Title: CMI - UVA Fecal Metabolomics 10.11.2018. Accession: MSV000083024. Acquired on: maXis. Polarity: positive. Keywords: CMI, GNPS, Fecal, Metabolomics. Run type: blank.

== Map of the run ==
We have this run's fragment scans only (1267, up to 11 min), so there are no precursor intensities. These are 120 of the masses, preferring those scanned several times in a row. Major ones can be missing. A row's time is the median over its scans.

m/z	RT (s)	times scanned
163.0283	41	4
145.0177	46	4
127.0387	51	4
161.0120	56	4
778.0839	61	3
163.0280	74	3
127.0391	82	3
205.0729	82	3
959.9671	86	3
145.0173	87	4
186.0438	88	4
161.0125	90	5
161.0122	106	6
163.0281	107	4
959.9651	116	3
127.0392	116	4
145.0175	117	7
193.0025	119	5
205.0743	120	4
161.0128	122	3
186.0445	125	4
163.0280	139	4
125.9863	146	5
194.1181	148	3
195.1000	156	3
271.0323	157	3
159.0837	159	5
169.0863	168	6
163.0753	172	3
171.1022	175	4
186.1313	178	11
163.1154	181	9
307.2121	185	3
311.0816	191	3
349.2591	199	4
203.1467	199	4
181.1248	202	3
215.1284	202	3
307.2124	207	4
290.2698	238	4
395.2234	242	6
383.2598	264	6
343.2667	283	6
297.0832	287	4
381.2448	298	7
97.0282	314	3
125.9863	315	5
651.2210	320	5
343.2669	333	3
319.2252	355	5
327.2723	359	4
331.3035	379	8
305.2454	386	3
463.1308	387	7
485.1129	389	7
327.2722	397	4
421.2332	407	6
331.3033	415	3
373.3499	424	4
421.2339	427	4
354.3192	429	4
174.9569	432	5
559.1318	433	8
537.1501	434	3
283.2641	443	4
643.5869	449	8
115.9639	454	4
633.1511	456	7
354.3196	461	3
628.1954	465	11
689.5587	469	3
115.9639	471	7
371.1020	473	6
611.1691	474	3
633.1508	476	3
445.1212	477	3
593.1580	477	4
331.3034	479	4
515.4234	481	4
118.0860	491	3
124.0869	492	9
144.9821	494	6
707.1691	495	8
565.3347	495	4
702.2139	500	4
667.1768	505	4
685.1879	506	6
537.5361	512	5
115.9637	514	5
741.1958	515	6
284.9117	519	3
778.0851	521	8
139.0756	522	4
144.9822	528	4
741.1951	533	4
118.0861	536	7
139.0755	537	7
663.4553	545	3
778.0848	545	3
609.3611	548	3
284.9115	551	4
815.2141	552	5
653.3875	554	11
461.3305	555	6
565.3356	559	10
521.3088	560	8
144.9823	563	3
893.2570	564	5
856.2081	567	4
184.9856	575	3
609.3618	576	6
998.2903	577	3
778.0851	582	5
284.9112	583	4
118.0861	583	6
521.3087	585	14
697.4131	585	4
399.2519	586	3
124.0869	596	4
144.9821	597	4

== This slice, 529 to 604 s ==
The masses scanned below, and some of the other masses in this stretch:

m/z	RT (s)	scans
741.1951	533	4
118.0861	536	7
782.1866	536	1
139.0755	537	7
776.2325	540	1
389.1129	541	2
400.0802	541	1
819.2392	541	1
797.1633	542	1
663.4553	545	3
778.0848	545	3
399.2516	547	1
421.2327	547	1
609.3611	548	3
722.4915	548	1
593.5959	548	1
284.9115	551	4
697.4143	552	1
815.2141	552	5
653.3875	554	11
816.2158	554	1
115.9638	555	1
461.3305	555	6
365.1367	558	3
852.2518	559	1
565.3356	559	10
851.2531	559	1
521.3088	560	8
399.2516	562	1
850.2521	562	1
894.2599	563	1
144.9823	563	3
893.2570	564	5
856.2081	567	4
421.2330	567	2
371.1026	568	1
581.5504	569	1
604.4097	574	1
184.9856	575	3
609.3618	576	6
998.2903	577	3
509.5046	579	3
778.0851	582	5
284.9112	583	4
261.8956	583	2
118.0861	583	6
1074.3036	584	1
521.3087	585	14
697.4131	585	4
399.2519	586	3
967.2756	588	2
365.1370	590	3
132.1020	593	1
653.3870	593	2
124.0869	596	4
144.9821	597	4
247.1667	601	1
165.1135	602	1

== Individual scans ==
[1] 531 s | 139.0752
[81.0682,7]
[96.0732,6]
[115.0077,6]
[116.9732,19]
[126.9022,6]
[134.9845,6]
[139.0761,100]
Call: Ion formula probably C8H11O2+. This scan alone may not settle the call.

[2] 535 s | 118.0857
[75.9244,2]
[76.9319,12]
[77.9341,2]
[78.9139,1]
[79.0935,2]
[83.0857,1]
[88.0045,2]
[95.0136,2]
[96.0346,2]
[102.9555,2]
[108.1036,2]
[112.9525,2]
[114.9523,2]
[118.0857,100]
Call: Ion formula C5H12NO2+; adduct and structure open. This scan alone may not settle the call.

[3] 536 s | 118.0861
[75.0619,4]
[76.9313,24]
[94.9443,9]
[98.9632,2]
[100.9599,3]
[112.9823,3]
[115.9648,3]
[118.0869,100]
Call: Ion formula probably C5H12NO2+. This scan alone may not settle the call.

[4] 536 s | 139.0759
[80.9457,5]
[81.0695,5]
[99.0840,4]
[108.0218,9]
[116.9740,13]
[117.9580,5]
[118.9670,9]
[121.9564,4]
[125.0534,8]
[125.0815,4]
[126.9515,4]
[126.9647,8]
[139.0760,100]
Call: Ion formula C8H11O2+; adduct and structure open. This scan alone may not settle the call.

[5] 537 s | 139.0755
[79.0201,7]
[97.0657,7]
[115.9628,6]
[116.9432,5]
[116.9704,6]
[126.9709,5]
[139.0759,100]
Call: Ion formula probably C8H11O2+. This scan alone may not settle the call.

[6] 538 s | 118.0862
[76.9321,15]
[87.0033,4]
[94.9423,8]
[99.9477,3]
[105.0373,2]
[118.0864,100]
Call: Ion formula probably C5H12NO2+.

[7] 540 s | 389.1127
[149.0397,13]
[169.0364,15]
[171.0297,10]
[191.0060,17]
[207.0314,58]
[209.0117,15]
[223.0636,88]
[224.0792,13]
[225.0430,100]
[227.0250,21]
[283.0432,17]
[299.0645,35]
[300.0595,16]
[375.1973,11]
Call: Formula: undetermined. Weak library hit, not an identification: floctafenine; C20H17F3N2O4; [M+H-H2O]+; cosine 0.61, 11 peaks.

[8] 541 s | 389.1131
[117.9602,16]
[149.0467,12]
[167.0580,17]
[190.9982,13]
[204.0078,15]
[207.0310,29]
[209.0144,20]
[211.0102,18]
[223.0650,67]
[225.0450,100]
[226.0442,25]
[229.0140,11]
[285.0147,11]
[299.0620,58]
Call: Formula: undetermined. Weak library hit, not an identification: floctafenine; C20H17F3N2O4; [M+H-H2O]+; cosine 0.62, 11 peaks.

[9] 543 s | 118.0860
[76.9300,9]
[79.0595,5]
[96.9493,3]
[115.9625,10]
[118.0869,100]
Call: Ion formula probably C5H12NO2+. This scan alone may not settle the call.

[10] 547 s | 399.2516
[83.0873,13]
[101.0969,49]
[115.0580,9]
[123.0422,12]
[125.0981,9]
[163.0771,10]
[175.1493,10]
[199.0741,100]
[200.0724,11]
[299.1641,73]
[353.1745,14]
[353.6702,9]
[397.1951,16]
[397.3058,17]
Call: Tentatively Tri(butoxyethyl)phosphate, CCCCOCCOP(=O)(OCCOCCCC)OCCOCCCC (C18H39O7P, [M+H]+). Class: Organic phosphoric acids and derivatives.
Possible structures for C18H39O7P [M+H]+ (probability):
Tri(butoxyethyl)phosphate, CCCCOCCOP(=O)(OCCOCCCC)OCCOCCCC, p=0.67
tris[1-(2-methylpropoxy)ethyl] phosphate, CC(C)COC(C)OP(=O)(OC(C)OCC(C)C)OC(C)OCC(C)C, p=0.08
other, p=0.25
Fragment ions:
m/z 101.0969 C6H13O+
m/z 175.1493 C13H19+
m/z 299.1641 C12H28O6P+

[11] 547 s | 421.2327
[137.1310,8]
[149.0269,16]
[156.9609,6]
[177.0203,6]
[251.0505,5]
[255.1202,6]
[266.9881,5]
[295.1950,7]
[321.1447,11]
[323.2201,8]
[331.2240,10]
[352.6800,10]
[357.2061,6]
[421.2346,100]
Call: Comes out with scan 10, and together they fit one molecule, C18H39O7P, as [M+H]+ there and [M+Na]+ here. The ion is then C18H39NaO7P+.

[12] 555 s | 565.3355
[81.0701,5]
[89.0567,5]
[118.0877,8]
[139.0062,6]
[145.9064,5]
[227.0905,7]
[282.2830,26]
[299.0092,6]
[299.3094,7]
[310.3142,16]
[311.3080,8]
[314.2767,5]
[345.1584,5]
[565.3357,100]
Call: Low-mass fragments fit 118.0877 C5H12NO2+, 81.0701 C6H9+. Formula: undetermined. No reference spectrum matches.

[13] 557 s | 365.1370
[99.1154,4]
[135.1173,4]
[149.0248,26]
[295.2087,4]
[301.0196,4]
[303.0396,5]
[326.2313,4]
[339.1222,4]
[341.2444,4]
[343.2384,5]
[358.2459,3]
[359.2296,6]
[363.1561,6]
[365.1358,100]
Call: Ion formula probably C20H22NaO5+. This scan alone may not settle the call.

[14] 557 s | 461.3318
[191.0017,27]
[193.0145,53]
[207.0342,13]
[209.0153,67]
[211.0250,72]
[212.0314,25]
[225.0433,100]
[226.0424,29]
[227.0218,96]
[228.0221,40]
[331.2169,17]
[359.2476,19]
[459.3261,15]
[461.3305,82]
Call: Formula: undetermined. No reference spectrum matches.

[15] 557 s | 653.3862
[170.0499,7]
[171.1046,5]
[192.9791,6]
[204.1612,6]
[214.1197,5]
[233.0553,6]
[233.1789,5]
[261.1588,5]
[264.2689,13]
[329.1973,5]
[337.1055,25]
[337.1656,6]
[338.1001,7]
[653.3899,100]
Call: Ion formula probably C35H57O11+. This scan alone may not settle the call.

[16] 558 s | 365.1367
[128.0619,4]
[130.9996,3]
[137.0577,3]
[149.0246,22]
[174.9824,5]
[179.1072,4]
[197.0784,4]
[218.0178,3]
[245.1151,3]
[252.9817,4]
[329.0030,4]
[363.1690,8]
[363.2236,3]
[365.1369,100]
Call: Ion formula probably C20H22NaO5+.

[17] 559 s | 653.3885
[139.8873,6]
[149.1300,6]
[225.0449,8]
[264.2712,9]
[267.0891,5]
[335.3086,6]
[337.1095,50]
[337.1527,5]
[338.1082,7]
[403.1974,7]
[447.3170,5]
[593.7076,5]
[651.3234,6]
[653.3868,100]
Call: Ion formula probably C35H57O11+. This scan alone may not settle the call.

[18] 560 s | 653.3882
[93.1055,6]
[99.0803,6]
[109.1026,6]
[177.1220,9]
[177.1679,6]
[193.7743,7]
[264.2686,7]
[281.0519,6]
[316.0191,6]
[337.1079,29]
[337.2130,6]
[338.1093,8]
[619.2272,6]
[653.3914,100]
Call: Ion formula probably C35H57O11+. This scan alone may not settle the call.

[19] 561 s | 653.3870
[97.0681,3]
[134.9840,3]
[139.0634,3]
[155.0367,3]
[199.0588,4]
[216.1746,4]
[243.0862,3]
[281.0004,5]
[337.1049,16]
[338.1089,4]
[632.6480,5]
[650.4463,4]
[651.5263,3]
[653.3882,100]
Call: Ion formula probably C35H57O11+. This scan alone may not settle the call.

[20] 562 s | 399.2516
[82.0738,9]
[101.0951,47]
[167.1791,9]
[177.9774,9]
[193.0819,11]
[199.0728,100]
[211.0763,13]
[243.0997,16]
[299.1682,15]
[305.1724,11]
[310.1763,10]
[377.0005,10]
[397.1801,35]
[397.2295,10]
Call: Tentatively Tri(butoxyethyl)phosphate, CCCCOCCOP(=O)(OCCOCCCC)OCCOCCCC (C18H39O7P, [M+H]+). Class: Organic phosphoric acids and derivatives.
Possible structures for C18H39O7P [M+H]+ (probability):
Tri(butoxyethyl)phosphate, CCCCOCCOP(=O)(OCCOCCCC)OCCOCCCC, p=0.62
other, p=0.38
Fragment ions:
m/z 101.0951 C6H13O+
m/z 167.1791 C12H23+
m/z 199.0728 C6H16O5P+
m/z 243.0997 C8H20O6P+

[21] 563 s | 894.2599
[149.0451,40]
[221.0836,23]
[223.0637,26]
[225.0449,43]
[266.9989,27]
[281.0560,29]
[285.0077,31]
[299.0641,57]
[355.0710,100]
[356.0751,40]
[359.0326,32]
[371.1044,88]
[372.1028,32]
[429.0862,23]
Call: Reads as siloxane background ion.

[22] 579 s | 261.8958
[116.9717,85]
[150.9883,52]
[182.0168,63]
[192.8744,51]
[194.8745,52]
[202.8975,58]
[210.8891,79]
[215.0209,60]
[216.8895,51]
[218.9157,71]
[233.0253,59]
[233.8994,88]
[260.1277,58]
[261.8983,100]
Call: Ion formula probably C4H2BrNNaO6+. This scan alone may not settle the call. Much of the strong signal is not assigned to this ion.

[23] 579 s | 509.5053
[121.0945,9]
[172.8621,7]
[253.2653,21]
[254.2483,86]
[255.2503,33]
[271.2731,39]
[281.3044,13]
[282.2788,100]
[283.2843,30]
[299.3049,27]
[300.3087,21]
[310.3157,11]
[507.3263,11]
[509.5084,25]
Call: Ion formula probably C32H65N2O2+. Class: Fatty Acyls.
Fragment ions:
m/z 253.2653 C16H33N2+
m/z 254.2483 C16H32NO+
m/z 271.2731 C16H35N2O+
m/z 282.2788 C18H36NO+
m/z 299.3049 C18H39N2O+
m/z 509.5084 precursor

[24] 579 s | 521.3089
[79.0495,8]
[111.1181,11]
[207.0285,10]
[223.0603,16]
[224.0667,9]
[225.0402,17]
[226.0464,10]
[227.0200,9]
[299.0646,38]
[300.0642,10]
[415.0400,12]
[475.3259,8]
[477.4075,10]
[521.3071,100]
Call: Low-mass fragments fit 111.1181 C8H15+. Formula: undetermined. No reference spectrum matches.

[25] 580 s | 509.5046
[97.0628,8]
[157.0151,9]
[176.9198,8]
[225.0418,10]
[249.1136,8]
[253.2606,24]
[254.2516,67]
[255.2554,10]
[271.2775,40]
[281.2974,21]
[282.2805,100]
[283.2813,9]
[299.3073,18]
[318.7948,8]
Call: Ion formula probably C32H65N2O2+.
Fragment ions:
m/z 281.2974 C18H37N2+
m/z 282.2805 C18H36NO+
m/z 299.3073 C18H39N2O+

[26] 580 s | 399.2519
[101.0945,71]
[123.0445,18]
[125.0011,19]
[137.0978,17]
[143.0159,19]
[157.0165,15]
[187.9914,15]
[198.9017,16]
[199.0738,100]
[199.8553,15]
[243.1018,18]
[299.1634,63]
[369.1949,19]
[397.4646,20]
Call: Tentatively Tri(butoxyethyl)phosphate, CCCCOCCOP(=O)(OCCOCCCC)OCCOCCCC (C18H39O7P, [M+H]+). Much of the strong signal is not assigned to this ion.

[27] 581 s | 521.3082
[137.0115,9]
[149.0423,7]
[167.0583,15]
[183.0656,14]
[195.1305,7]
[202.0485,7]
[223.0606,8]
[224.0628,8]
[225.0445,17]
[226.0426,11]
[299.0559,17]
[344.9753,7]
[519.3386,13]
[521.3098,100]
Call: Reads as siloxane background ion. This scan alone may not settle the call.

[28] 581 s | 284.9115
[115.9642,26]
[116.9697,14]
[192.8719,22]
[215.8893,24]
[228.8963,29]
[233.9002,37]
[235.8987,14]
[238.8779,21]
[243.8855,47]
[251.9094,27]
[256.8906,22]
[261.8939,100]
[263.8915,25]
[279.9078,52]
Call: Reads as inorganic or metal-containing ion. This scan alone may not settle the call.

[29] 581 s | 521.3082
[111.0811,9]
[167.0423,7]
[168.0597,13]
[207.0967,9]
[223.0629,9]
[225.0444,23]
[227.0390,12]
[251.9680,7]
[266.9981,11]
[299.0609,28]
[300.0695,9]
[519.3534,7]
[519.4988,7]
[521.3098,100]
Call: Reads as siloxane background ion. This scan alone may not settle the call.

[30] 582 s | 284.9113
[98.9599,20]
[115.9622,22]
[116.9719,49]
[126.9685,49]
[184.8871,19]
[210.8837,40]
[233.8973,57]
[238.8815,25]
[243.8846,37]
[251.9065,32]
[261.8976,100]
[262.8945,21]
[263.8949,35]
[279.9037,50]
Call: Reads as inorganic or metal-containing ion. This scan alone may not settle the call.

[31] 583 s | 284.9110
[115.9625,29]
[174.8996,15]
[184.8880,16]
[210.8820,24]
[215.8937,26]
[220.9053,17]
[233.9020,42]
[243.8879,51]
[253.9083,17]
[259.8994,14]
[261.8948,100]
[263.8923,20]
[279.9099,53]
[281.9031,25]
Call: Reads as inorganic or metal-containing ion. This scan alone may not settle the call.

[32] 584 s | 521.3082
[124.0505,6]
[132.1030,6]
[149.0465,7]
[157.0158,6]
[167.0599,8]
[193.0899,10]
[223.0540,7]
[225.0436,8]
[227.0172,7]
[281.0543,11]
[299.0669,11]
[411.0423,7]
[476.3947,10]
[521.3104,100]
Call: Reads as siloxane background ion. This scan alone may not settle the call.

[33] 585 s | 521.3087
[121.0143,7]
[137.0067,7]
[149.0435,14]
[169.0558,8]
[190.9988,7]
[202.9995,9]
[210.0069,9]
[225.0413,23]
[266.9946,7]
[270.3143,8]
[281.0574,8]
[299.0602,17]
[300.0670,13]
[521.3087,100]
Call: Reads as siloxane background ion. This scan alone may not settle the call.

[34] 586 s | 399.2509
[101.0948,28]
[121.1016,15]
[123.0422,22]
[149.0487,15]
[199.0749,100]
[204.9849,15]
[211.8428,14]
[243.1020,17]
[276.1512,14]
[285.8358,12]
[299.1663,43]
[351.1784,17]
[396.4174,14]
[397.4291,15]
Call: Ion formula C18H40O7P+; adduct and structure open. Much of the strong signal is not assigned to this ion.

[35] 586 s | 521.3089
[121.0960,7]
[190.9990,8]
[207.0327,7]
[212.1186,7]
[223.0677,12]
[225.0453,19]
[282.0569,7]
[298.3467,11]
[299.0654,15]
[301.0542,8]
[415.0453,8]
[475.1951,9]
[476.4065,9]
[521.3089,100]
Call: Reads as siloxane background ion. This scan alone may not settle the call.

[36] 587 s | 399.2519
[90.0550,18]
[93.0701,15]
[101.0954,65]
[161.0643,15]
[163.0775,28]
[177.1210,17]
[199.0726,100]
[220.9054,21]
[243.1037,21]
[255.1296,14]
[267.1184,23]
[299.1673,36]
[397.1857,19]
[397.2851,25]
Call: Tentatively Tri(butoxyethyl)phosphate, CCCCOCCOP(=O)(OCCOCCCC)OCCOCCCC (C18H39O7P, [M+H]+). Much of the strong signal is not assigned to this ion.

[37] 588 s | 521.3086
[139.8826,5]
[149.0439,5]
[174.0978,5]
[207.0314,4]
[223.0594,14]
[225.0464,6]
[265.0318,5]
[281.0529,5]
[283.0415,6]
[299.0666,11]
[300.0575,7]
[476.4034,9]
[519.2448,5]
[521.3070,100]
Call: Reads as siloxane background ion. This scan alone may not settle the call.

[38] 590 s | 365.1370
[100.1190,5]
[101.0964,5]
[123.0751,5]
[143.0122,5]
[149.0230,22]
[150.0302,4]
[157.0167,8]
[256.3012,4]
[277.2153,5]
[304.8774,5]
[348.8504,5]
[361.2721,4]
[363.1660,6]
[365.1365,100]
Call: Ion formula probably C20H22NaO5+.

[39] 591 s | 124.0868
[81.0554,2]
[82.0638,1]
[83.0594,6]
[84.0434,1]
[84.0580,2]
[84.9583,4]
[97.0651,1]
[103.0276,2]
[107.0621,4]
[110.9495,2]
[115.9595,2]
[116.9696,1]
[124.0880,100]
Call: Ion formula C6H10N3+; adduct and structure open.

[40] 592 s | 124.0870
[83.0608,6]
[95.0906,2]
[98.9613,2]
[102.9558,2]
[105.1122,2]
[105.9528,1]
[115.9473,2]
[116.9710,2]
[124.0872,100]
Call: Ion formula probably C6H10N3+.

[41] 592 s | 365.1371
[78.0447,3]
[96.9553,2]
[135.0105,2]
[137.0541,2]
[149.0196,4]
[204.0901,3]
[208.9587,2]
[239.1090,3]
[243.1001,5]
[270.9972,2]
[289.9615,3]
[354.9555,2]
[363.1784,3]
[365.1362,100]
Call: Ion formula probably C20H22NaO5+.

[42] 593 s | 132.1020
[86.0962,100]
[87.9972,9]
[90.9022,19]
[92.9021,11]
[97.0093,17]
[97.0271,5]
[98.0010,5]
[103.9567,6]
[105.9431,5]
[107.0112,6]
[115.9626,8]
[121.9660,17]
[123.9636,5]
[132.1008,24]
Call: Likely formula C6H13NO2 ([M+H]+, ion C6H14NO2+). Class: Carboxylic acids and derivatives.
Possible structures for C6H13NO2 [M+H]+ (probability):
Leucine, CC(C)CC(N)C(=O)O, p=0.06
Isoleucine, CCC(C)C(N)C(=O)O, p=0.04
other, p=0.90
Fragment ions:
m/z 86.0962 C5H12N+ loss of CH2O2
m/z 132.1008 precursor

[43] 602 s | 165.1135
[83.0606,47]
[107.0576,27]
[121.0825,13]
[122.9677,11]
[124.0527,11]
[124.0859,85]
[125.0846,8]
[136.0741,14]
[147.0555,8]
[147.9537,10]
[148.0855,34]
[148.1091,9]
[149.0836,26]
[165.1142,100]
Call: Ion formula C8H13N4+; adduct and structure open. This ion alone may not settle the call.
Fragment ions:
m/z 83.0606 C4H7N2+ loss of C4H6N2
m/z 124.0859 C6H10N3+ loss of C2H3N
m/z 136.0741 C6H8N4+•
m/z 149.0836 C7H9N4+ loss of CH4
m/z 165.1142 precursor

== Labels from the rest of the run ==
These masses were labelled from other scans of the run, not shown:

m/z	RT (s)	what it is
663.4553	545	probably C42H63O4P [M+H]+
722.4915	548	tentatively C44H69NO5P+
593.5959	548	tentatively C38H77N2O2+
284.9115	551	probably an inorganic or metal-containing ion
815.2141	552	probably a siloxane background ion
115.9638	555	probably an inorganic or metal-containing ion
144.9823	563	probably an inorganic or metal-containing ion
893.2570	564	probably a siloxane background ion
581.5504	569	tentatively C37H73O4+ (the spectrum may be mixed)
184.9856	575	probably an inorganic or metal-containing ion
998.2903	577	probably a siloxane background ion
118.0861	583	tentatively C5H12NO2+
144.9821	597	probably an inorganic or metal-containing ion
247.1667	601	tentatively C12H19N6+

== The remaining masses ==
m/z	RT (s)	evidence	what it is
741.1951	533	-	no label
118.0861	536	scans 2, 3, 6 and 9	probably C5H12NO2+
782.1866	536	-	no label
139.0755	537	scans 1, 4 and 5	tentatively C8H11O2+
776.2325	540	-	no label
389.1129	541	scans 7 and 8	no label
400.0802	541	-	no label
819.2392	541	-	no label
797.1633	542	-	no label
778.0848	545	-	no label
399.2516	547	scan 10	tentatively Tri(butoxyethyl)phosphate, C18H39O7P [M+H]+, usually a lab contaminant
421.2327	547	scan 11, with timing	probably [M+Na]+ of the molecule that gives 399.2516 (tentatively Tri(butoxyethyl)phosphate), usually a lab contaminant
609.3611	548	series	probably an ethoxylated polymer, in a series with steps of C2H4O
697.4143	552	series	probably an ethoxylated polymer, in a series with steps of C2H4O
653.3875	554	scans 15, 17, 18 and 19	tentatively C35H57O11+, in a PEG-type series, so probably a contaminant
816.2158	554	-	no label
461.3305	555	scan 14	no label
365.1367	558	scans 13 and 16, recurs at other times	tentatively C20H22NaO5+ (perhaps background, or a peak's tail)
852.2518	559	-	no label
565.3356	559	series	probably an ethoxylated polymer, in a series with steps of C2H4O
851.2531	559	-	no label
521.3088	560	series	probably an ethoxylated polymer, in a series with steps of C2H4O
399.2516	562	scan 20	tentatively Tri(butoxyethyl)phosphate, C18H39O7P [M+H]+, usually a lab contaminant
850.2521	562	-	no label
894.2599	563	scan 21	probably a siloxane background ion
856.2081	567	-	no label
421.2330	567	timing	probably [M+Na]+ of the molecule that gives 399.2516 (tentatively Tri(butoxyethyl)phosphate), usually a lab contaminant
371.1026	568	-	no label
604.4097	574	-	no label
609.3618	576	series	probably an ethoxylated polymer, in a series with steps of C2H4O
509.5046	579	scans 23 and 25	tentatively C32H65N2O2+
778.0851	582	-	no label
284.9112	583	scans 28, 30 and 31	probably an inorganic or metal-containing ion
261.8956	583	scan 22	tentatively C4H2BrNNaO6+ (the spectrum may be mixed)
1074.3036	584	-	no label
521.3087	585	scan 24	no label
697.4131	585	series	probably an ethoxylated polymer, in a series with steps of C2H4O
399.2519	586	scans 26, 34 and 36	tentatively Tri(butoxyethyl)phosphate, C18H39O7P [M+H]+ (the spectrum may be mixed), usually a lab contaminant
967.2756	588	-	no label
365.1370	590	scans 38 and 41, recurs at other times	tentatively C20H22NaO5+ (perhaps background, or a peak's tail)
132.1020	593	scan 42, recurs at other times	probably C6H13NO2 [M+H]+ (perhaps background, or a peak's tail)
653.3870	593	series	probably an ethoxylated polymer, in a series with steps of C2H4O
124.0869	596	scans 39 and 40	probably C6H10N3+
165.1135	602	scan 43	probably C8H13N4+

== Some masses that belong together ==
- At 547 s, 2 masses probably come from one molecule, tentatively Tri(butoxyethyl)phosphate (C18H39O7P), usually a lab contaminant: 399.2516 [M+H]+ and 421.2327 [M+Na]+.
- At 562 s, 2 masses probably come from one molecule, tentatively Tri(butoxyethyl)phosphate (C18H39O7P), usually a lab contaminant: 399.2516 [M+H]+ and 421.2330 [M+Na]+.